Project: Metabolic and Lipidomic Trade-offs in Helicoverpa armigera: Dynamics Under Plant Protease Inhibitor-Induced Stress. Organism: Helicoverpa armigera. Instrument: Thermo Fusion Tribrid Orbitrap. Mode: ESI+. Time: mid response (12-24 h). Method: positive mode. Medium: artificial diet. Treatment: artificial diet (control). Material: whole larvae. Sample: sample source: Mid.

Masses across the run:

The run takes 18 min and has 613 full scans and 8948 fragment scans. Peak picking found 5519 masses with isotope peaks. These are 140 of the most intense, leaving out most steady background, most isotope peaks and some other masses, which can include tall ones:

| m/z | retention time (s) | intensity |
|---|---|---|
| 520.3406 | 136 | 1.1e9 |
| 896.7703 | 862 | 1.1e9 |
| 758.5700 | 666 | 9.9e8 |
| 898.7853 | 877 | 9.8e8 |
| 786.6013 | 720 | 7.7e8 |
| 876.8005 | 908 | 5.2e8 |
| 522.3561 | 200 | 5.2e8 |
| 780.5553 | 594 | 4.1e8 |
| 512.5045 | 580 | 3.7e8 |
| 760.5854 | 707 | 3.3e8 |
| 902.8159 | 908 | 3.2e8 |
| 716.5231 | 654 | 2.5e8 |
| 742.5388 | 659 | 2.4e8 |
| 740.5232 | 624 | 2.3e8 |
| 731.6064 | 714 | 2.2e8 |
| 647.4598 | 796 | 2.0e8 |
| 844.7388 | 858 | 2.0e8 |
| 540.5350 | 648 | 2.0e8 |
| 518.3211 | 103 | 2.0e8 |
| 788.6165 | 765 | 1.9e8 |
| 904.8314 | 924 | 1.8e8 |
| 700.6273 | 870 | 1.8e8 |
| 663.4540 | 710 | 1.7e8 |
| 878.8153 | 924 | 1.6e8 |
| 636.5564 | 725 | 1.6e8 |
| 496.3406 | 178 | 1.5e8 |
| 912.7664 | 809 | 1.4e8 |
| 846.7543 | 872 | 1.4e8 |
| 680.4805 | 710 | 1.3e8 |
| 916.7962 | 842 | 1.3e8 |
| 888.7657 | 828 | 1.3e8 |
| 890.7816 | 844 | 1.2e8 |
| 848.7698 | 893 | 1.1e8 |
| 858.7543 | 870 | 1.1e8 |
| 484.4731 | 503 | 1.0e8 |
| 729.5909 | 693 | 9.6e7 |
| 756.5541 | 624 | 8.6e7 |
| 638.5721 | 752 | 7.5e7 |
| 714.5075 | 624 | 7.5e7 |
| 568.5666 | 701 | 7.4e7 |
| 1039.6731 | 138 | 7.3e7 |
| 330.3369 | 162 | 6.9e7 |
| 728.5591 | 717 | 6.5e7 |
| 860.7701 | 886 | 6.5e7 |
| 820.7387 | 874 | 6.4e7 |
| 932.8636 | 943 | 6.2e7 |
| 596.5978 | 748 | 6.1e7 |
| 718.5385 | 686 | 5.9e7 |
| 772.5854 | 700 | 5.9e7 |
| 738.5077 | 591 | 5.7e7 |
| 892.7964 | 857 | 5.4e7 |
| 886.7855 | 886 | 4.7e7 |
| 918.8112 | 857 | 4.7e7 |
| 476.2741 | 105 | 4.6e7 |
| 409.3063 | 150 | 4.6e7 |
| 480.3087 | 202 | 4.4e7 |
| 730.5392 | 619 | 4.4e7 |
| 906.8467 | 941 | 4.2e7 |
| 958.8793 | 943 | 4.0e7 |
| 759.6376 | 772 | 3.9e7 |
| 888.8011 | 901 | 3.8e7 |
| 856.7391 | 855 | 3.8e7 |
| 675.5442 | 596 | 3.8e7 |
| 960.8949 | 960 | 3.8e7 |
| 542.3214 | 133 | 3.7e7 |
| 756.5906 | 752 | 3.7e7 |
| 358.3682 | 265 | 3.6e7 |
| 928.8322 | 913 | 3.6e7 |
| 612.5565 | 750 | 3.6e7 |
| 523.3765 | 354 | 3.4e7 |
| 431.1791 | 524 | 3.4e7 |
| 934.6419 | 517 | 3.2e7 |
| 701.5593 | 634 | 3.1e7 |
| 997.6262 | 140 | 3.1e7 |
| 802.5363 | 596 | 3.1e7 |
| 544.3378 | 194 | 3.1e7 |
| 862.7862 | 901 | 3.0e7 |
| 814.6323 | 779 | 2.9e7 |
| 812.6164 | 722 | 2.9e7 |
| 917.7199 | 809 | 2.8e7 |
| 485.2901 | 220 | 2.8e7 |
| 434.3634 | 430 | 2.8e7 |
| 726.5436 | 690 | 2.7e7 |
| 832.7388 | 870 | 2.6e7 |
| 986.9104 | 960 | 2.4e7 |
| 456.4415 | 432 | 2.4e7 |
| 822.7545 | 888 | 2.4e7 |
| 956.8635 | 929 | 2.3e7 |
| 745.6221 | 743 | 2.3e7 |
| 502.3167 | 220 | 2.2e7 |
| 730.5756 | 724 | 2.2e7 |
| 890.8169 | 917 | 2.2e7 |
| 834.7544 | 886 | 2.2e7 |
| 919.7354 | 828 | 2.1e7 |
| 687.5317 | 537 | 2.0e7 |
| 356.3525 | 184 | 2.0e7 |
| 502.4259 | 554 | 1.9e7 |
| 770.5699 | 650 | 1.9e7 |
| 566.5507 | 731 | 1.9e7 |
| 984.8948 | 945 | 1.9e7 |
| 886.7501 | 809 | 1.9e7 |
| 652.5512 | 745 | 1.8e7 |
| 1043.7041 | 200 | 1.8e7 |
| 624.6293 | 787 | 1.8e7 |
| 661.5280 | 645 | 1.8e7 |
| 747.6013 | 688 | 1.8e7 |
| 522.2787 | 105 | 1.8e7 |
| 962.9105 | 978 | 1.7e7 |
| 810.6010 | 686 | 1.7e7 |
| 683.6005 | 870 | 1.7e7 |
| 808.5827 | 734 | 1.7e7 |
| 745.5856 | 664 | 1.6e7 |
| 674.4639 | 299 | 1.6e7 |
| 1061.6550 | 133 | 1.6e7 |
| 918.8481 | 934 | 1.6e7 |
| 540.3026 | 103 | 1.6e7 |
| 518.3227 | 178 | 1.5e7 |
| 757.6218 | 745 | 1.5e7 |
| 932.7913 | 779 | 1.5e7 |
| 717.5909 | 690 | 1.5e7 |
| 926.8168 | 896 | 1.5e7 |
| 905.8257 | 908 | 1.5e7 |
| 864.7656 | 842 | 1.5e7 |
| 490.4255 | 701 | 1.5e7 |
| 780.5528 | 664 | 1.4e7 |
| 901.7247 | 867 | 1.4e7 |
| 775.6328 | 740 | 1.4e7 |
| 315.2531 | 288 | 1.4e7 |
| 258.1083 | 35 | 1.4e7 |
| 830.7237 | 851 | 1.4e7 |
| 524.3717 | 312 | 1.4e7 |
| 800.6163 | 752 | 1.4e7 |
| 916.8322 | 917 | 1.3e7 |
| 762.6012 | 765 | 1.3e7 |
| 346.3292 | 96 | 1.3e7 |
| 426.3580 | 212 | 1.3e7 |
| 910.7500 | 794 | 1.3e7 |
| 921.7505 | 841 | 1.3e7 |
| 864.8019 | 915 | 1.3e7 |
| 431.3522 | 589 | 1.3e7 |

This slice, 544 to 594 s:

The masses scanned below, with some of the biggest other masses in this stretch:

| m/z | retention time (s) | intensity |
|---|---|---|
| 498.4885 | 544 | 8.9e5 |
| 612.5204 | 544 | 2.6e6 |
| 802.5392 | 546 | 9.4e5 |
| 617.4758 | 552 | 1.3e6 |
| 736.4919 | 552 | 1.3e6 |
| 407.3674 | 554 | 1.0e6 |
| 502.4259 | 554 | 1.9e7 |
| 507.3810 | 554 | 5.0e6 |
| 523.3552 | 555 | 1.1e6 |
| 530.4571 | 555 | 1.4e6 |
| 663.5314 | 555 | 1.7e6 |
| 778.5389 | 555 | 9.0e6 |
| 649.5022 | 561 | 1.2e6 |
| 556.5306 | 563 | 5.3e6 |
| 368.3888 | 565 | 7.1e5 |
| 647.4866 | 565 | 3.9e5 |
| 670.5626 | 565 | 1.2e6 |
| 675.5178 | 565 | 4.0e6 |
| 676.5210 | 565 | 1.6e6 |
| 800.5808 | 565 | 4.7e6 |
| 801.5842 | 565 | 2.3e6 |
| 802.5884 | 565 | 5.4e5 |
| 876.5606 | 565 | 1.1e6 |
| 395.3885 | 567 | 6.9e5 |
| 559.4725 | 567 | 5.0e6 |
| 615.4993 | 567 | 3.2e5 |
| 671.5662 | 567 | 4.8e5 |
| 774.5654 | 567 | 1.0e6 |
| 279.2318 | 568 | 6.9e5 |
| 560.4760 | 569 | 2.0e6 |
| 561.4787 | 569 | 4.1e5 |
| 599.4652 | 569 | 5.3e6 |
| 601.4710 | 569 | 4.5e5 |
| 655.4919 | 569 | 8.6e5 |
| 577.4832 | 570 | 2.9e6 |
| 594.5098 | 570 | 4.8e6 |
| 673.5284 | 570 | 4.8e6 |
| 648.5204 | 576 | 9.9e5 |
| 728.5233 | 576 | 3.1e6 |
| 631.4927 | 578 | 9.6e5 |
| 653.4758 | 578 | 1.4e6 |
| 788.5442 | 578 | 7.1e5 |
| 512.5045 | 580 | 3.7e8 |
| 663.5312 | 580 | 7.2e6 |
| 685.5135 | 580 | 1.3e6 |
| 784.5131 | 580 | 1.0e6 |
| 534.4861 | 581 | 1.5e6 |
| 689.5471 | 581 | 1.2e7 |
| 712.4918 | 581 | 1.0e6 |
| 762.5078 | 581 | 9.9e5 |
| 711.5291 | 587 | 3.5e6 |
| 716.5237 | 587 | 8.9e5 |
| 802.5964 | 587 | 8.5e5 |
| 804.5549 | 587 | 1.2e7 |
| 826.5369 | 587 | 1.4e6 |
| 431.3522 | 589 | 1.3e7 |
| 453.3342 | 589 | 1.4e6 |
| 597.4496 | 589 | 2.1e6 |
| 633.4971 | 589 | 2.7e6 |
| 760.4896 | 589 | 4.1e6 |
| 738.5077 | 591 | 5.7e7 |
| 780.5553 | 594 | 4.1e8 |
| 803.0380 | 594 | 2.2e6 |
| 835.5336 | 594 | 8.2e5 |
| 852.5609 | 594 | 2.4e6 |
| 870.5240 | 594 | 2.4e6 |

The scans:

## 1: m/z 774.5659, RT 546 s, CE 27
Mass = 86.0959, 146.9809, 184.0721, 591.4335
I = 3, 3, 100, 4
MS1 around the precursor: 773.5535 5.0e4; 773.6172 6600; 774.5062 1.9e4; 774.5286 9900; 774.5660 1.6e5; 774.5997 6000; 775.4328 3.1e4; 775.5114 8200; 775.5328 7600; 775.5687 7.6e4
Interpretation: Ion C42H81NO9P+, likely [M+H]+ of C42H80NO9P; structure open. (p = 0.85)

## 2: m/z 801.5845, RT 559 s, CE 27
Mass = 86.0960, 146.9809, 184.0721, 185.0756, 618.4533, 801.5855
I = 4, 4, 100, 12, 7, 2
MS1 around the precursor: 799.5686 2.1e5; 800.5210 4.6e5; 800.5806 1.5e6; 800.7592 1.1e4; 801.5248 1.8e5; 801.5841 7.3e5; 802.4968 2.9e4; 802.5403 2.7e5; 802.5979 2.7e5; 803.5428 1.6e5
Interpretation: Probably PC 36:3;O, C44H82NO9P, as [M+H]+. The selected precursor is its M+1 isotope peak. (p = 0.81)

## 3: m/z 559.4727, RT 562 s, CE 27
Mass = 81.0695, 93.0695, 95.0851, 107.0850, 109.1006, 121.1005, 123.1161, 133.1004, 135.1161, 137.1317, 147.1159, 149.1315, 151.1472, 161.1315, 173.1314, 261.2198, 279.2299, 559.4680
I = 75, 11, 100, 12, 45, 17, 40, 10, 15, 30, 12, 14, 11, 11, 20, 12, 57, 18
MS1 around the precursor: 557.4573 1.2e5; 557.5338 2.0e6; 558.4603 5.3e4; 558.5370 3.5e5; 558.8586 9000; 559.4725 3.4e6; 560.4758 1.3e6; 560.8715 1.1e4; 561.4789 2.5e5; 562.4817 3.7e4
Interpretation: Composition C36H63O4+; not identified further. (p = 0.91)

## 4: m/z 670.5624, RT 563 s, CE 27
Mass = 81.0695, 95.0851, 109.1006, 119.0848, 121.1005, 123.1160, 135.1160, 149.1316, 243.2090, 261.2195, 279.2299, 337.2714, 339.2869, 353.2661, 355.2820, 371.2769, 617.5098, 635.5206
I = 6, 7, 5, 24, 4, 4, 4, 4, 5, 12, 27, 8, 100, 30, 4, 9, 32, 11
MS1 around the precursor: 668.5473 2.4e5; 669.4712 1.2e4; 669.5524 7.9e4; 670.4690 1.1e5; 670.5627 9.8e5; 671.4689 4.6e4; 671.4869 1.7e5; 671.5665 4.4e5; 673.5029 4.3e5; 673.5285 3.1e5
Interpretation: Composition C39H76NO7+; not identified further. (p = 0.96)

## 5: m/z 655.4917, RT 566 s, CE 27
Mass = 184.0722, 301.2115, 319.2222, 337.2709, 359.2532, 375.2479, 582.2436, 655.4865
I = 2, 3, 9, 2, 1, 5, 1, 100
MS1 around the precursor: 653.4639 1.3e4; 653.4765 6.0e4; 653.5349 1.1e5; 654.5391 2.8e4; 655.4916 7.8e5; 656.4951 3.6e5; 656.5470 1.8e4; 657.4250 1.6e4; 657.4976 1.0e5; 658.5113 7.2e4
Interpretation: Ion formula probably C39H68NaO6+. (p = 0.65)

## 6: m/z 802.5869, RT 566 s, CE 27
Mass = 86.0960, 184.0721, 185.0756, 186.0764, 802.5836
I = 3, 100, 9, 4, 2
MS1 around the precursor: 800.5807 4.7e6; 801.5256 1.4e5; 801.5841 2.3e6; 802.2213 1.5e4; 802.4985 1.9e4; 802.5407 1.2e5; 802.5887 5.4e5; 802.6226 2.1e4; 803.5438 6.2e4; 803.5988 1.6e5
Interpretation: Ion formula probably C44H83NO9P+. The selected precursor is its M+2 isotope peak. (p = 0.71)

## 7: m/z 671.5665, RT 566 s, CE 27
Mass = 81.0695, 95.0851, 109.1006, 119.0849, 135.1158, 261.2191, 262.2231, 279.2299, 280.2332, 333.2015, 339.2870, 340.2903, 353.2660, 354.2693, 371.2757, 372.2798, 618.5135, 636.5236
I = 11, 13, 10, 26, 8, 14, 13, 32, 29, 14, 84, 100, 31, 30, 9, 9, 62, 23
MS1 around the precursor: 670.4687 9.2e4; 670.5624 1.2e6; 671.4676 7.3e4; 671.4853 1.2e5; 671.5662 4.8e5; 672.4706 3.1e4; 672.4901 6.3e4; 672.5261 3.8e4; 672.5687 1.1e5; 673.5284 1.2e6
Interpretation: Composition C39H76NO7+; not identified further. The selected precursor is its M+1 isotope peak.

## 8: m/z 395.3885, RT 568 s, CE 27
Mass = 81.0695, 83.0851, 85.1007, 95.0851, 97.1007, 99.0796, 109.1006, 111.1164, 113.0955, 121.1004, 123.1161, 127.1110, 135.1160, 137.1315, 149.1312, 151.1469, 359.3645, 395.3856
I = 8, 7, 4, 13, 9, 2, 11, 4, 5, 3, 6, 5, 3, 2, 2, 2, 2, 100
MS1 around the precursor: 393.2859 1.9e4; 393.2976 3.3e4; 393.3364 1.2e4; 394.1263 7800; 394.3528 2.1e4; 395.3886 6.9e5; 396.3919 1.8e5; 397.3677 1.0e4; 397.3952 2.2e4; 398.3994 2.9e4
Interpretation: Tentatively the lipid FA 26:1 (C26H50O2, [M+H]+). (p = 0.67)

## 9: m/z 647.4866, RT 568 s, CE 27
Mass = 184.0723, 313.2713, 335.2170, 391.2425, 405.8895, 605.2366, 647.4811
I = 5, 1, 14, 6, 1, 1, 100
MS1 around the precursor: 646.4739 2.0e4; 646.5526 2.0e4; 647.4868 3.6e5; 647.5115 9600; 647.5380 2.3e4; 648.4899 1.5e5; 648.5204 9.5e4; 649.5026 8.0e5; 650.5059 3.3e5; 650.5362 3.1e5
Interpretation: Ranked ion formulas (unconfirmed): C37H68NaO7+ 0.30.

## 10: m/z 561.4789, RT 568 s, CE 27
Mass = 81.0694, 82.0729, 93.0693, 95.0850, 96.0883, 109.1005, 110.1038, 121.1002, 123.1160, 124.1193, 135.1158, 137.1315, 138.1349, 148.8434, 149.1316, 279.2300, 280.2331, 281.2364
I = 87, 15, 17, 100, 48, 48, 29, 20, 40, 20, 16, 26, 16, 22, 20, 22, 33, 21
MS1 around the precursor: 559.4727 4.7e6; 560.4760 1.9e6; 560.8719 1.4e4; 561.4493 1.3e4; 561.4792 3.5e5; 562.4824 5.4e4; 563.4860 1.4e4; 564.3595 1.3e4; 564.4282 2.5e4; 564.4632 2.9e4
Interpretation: By mass alone: 137.1315 C10H17+, 123.1160 C9H15+, 109.1005 C8H13+, 95.0850 C7H11+, 81.0694 C6H9+.

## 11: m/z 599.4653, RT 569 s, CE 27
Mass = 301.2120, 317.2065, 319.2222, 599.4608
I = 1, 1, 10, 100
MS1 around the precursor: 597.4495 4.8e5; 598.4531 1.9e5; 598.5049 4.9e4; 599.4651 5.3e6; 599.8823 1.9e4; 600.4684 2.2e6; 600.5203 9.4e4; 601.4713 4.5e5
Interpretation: Ion formula probably C36H64NaO5+. Another ion of the same compound would help confirm this. (p = 0.88)

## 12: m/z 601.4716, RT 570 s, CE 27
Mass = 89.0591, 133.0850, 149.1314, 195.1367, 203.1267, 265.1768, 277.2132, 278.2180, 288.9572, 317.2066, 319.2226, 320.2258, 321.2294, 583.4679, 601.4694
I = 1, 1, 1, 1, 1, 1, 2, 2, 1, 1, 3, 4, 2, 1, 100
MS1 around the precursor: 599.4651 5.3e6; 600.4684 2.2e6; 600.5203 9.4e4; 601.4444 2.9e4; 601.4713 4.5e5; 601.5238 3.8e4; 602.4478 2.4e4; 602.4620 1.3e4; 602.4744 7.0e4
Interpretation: Ion formula probably C30H66NO10+. The selected precursor is its M+1 isotope peak.

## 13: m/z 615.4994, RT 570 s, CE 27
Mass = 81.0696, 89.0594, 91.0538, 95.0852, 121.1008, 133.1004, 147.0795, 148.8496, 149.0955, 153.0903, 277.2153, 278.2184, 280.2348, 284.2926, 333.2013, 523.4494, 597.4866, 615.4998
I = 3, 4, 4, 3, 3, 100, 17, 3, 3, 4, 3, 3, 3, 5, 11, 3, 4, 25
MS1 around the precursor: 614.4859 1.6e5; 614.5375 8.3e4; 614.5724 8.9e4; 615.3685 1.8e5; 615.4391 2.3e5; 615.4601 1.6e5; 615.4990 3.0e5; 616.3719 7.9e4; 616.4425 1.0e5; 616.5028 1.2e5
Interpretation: Ion formula probably C39H67O5+. The spectrum may be mixed.

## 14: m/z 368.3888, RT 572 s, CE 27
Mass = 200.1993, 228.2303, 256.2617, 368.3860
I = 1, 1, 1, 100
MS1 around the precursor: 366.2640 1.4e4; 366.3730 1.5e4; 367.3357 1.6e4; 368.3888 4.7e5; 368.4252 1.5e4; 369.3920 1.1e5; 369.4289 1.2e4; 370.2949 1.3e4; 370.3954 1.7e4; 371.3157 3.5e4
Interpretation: Ion C24H50NO+, likely [M+H]+ of C24H49NO; structure open. (p = 0.99). Class: Fatty Acyls.
Chance of each structure for C24H49NO [M+H]+:
- N-dodecyldodecanamide, CCCCCCCCCCCCNC(=O)CCCCCCCCCCC, p=0.27
- N-octylhexadecanamide, CCCCCCCCCCCCCCCC(=O)NCCCCCCCC, p=0.16
- N-decyltetradecanamide, CCCCCCCCCCCCCC(=O)NCCCCCCCCCC, p=0.10
- other, p=0.47

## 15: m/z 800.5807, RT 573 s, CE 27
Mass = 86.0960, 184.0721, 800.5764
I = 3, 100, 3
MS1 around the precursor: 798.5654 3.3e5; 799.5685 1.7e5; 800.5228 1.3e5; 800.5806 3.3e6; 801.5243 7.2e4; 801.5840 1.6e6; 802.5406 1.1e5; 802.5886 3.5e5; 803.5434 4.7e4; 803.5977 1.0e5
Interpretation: Tentatively the lipid PC 36:3;O (C44H82NO9P, [M+H]+). (p = 0.64)

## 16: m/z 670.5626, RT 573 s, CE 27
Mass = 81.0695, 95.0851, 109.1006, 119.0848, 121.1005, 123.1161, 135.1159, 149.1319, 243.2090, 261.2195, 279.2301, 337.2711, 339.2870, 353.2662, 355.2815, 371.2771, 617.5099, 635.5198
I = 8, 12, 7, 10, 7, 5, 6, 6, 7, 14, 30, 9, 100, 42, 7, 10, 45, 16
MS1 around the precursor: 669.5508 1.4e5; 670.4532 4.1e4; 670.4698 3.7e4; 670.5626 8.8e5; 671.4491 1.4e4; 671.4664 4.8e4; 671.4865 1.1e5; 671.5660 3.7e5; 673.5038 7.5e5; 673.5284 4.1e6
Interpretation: Ion formula probably C39H76NO7+.

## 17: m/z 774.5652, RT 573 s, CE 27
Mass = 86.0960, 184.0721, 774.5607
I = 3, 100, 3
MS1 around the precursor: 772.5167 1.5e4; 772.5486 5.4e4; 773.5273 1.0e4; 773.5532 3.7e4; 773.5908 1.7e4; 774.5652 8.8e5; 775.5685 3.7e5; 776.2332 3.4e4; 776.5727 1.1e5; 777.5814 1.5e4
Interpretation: Ion C42H81NO9P+, likely [M+H]+ of C42H80NO9P; structure open. (p = 0.82) Class: Glycerophospholipids.

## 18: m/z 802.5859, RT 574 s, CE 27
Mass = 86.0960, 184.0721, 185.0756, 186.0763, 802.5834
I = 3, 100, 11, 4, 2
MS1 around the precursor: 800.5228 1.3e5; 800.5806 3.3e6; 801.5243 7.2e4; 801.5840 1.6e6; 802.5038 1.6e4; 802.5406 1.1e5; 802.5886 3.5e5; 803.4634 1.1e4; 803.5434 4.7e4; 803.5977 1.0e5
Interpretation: Ion formula probably C44H83NO9P+. The selected precursor is its M+2 isotope peak. (p = 0.66)

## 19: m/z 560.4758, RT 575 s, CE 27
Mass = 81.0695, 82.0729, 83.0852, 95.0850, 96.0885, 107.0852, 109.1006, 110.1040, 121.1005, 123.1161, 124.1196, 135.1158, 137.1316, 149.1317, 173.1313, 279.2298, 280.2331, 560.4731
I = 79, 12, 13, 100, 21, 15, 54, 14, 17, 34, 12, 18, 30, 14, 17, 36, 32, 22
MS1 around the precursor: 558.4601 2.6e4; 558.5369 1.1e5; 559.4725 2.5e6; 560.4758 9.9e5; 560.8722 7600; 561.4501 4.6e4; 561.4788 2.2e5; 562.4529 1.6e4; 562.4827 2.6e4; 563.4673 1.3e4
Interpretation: Ion formula probably C36H63O4+. The selected precursor is its M+1 isotope peak. (p = 0.84)

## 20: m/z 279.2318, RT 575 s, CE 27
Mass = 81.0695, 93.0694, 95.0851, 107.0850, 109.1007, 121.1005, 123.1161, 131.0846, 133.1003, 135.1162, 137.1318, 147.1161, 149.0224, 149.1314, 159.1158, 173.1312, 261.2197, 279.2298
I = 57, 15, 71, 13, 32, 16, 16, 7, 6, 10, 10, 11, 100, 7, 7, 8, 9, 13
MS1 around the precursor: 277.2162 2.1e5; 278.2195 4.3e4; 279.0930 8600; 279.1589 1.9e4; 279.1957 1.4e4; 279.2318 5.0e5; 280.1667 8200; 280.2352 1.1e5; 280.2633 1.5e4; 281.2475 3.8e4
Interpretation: Composition C18H31O2+; not identified further. (p = 1.00) Class: Fatty Acyls.

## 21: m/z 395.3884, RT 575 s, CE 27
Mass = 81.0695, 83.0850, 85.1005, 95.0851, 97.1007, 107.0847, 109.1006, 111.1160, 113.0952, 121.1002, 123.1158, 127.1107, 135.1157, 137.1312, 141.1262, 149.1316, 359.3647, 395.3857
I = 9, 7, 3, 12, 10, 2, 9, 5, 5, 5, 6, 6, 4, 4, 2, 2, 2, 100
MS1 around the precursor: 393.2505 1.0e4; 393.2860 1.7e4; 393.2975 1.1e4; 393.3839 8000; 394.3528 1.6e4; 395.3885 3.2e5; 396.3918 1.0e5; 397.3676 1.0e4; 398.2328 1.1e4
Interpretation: Tentatively the lipid FA 26:1 (C26H50O2, [M+H]+). (p = 0.67)

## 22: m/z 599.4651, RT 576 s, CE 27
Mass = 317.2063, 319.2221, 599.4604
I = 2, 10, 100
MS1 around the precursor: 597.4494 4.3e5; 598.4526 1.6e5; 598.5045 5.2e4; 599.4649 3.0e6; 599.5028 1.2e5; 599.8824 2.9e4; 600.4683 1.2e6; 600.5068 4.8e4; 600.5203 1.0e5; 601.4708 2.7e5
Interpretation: Ion formula probably C36H64NaO5+. Another ion of the same compound would help confirm this. (p = 0.88)

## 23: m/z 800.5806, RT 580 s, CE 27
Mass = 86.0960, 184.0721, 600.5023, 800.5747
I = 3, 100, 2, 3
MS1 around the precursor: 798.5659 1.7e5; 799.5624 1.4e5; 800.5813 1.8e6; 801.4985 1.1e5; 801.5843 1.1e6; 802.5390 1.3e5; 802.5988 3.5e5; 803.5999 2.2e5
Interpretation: Tentatively the lipid PC 36:3;O (C44H82NO9P, [M+H]+). (p = 0.64)

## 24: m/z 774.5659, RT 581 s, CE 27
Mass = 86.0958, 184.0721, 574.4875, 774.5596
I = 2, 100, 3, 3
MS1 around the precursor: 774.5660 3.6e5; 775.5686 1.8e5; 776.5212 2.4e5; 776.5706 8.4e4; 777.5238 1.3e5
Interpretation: Probably PC 34:2;O, C42H80NO9P, as [M+H]+. (p = 0.85)

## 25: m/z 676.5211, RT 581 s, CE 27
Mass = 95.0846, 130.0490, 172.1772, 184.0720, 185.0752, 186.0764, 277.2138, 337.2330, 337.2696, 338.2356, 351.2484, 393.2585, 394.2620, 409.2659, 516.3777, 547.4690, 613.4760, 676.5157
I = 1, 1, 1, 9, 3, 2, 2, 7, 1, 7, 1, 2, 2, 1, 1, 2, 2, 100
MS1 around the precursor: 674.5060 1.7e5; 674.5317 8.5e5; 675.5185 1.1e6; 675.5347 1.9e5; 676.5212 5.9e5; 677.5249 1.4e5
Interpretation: By mass alone: 130.0490 C5H8NO3+, 95.0846 C7H11+.

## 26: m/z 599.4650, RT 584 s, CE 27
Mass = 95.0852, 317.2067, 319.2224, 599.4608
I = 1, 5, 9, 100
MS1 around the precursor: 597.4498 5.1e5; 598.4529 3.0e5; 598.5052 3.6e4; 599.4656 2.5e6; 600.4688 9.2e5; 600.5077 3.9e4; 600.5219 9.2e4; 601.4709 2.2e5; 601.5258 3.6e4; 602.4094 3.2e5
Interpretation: Ion formula probably C36H64NaO5+. Another ion of the same compound would help confirm this. (p = 0.88)

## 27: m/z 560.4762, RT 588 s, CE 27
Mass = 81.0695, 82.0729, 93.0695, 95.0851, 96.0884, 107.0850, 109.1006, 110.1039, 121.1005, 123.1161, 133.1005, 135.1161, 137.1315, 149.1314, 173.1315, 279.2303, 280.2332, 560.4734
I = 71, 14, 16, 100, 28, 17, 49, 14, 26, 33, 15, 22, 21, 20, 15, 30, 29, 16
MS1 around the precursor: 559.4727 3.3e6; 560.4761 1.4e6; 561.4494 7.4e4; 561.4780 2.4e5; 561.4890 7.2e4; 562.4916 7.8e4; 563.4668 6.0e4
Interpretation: Ion formula probably C36H63O4+. The selected precursor is its M+1 isotope peak. (p = 0.80)

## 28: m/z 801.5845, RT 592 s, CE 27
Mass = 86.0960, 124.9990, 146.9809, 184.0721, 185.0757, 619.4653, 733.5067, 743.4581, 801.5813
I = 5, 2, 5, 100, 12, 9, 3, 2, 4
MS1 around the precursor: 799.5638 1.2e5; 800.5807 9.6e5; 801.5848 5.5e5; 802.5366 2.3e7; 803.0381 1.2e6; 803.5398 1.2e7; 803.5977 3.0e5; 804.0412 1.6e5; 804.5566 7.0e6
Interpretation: Ion formula probably C44H83NO9P+. (p = 0.87) Class: Glycerophospholipids. The selected precursor is its M+1 isotope peak.

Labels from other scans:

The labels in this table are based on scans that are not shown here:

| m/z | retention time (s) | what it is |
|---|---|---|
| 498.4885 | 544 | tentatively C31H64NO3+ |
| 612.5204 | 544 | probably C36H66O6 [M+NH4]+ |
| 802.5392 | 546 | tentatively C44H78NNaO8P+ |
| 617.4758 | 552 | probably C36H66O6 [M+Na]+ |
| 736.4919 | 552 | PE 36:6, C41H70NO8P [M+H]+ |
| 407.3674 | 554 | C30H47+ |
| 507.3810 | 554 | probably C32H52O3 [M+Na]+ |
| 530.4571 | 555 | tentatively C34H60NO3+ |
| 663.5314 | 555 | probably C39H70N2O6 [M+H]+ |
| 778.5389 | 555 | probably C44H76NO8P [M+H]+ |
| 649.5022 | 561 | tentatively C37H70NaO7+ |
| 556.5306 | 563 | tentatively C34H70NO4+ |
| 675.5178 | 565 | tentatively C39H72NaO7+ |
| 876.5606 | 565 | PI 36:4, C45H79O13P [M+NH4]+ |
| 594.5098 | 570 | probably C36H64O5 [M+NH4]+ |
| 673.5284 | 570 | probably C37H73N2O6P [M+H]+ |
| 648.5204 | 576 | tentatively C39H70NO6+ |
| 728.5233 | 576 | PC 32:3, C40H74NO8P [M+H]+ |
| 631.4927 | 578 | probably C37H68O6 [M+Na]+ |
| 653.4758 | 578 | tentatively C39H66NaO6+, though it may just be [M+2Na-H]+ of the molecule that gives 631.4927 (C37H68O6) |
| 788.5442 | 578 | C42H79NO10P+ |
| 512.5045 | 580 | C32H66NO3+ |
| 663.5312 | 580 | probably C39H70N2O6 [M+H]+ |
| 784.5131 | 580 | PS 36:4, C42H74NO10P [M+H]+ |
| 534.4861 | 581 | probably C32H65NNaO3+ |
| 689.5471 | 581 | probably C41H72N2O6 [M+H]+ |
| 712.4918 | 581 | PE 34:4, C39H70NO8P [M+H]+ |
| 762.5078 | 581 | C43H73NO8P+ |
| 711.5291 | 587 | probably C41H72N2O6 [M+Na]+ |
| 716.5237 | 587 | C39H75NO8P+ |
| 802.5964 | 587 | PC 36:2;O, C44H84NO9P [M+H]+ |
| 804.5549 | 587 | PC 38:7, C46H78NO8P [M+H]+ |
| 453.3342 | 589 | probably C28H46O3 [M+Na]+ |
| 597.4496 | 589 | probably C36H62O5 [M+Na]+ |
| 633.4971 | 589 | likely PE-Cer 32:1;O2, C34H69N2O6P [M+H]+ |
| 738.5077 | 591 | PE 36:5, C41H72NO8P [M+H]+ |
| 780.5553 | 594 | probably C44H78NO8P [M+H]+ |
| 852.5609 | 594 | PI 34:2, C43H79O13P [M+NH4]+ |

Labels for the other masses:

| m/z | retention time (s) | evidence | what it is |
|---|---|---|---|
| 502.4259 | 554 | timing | probably [M+NH4]+ of the molecule that gives 507.3810 (C32H52O3) |
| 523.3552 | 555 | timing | probably [M+K]+ of the molecule that gives 507.3810 (C32H52O3) |
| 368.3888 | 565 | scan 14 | probably C24H49NO [M+H]+ |
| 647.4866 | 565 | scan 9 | unknown |
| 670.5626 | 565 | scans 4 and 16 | C39H76NO7+ |
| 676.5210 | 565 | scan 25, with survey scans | probably an isotope peak of 675.5178 |
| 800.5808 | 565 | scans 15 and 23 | tentatively PC 36:3;O, C44H82NO9P [M+H]+ |
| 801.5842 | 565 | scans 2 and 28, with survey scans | probably an isotope peak of 800.5808 |
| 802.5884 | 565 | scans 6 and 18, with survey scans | probably an isotope peak of 800.5808 |
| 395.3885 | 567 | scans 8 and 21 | tentatively FA 26:1, C26H50O2 [M+H]+ |
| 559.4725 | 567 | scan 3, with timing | probably [M+H-H2O]+ of the molecule that gives 594.5098 (C36H64O5) |
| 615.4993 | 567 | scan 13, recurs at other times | tentatively C39H67O5+ (the spectrum may be mixed) (perhaps background, or a peak's tail) |
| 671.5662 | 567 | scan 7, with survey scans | probably an isotope peak of 670.5626 |
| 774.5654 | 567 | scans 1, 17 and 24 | likely PC 34:2;O, C42H80NO9P [M+H]+ |
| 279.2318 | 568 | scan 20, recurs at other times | C18H31O2+ (perhaps background, or a peak's tail) |
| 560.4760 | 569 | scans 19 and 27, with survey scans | probably an isotope peak of 559.4725 |
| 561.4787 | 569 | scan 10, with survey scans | probably an isotope peak of 559.4725 |
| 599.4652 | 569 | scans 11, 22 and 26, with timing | probably [M+Na]+ of the molecule that gives 594.5098 (C36H64O5) |
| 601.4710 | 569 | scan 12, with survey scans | probably an isotope peak of 599.4652 |
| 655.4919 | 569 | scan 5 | tentatively C39H68NaO6+ |
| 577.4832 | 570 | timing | probably [M+H]+ of the molecule that gives 594.5098 (C36H64O5) |
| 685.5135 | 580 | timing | probably [M+Na]+ of the molecule that gives 663.5312 (C39H70N2O6) |
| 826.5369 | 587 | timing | probably [M+Na]+ of the molecule that gives 804.5549 (PC 38:7) |
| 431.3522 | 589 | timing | probably [M+H]+ of the molecule that gives 453.3342 (C28H46O3) |
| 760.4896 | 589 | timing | probably [M+Na]+ of the molecule that gives 738.5077 (PE 36:5) |
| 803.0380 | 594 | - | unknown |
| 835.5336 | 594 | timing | probably [M+H]+ of the molecule that gives 852.5609 (PI 34:2) |
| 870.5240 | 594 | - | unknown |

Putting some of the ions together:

- At 554 s, 3 masses probably come from one molecule, C32H52O3: 507.3810 [M+Na]+, 502.4259 [M+NH4]+ and 523.3552 [M+K]+.
- At 570 s, 4 masses probably come from one molecule, C36H64O5: 594.5098 [M+NH4]+, 577.4832 [M+H]+, 599.4652 [M+Na]+ and 559.4725 [M+H-H2O]+.
- At 580 s, 2 masses probably come from one molecule, C39H70N2O6: 663.5312 [M+H]+ and 685.5135 [M+Na]+.
- At 587 s, 2 masses probably come from one molecule, PC 38:7 (C46H78NO8P): 804.5549 [M+H]+ and 826.5369 [M+Na]+.
- At 589 s, 2 masses probably come from one molecule, C28H46O3: 453.3342 [M+Na]+ and 431.3522 [M+H]+.
- At 591 s, 2 masses probably come from one molecule, PE 36:5 (C41H72NO8P): 738.5077 [M+H]+ and 760.4896 [M+Na]+.
- At 594 s, 2 masses probably come from one molecule, PI 34:2 (C43H79O13P): 852.5609 [M+NH4]+ and 835.5336 [M+H]+.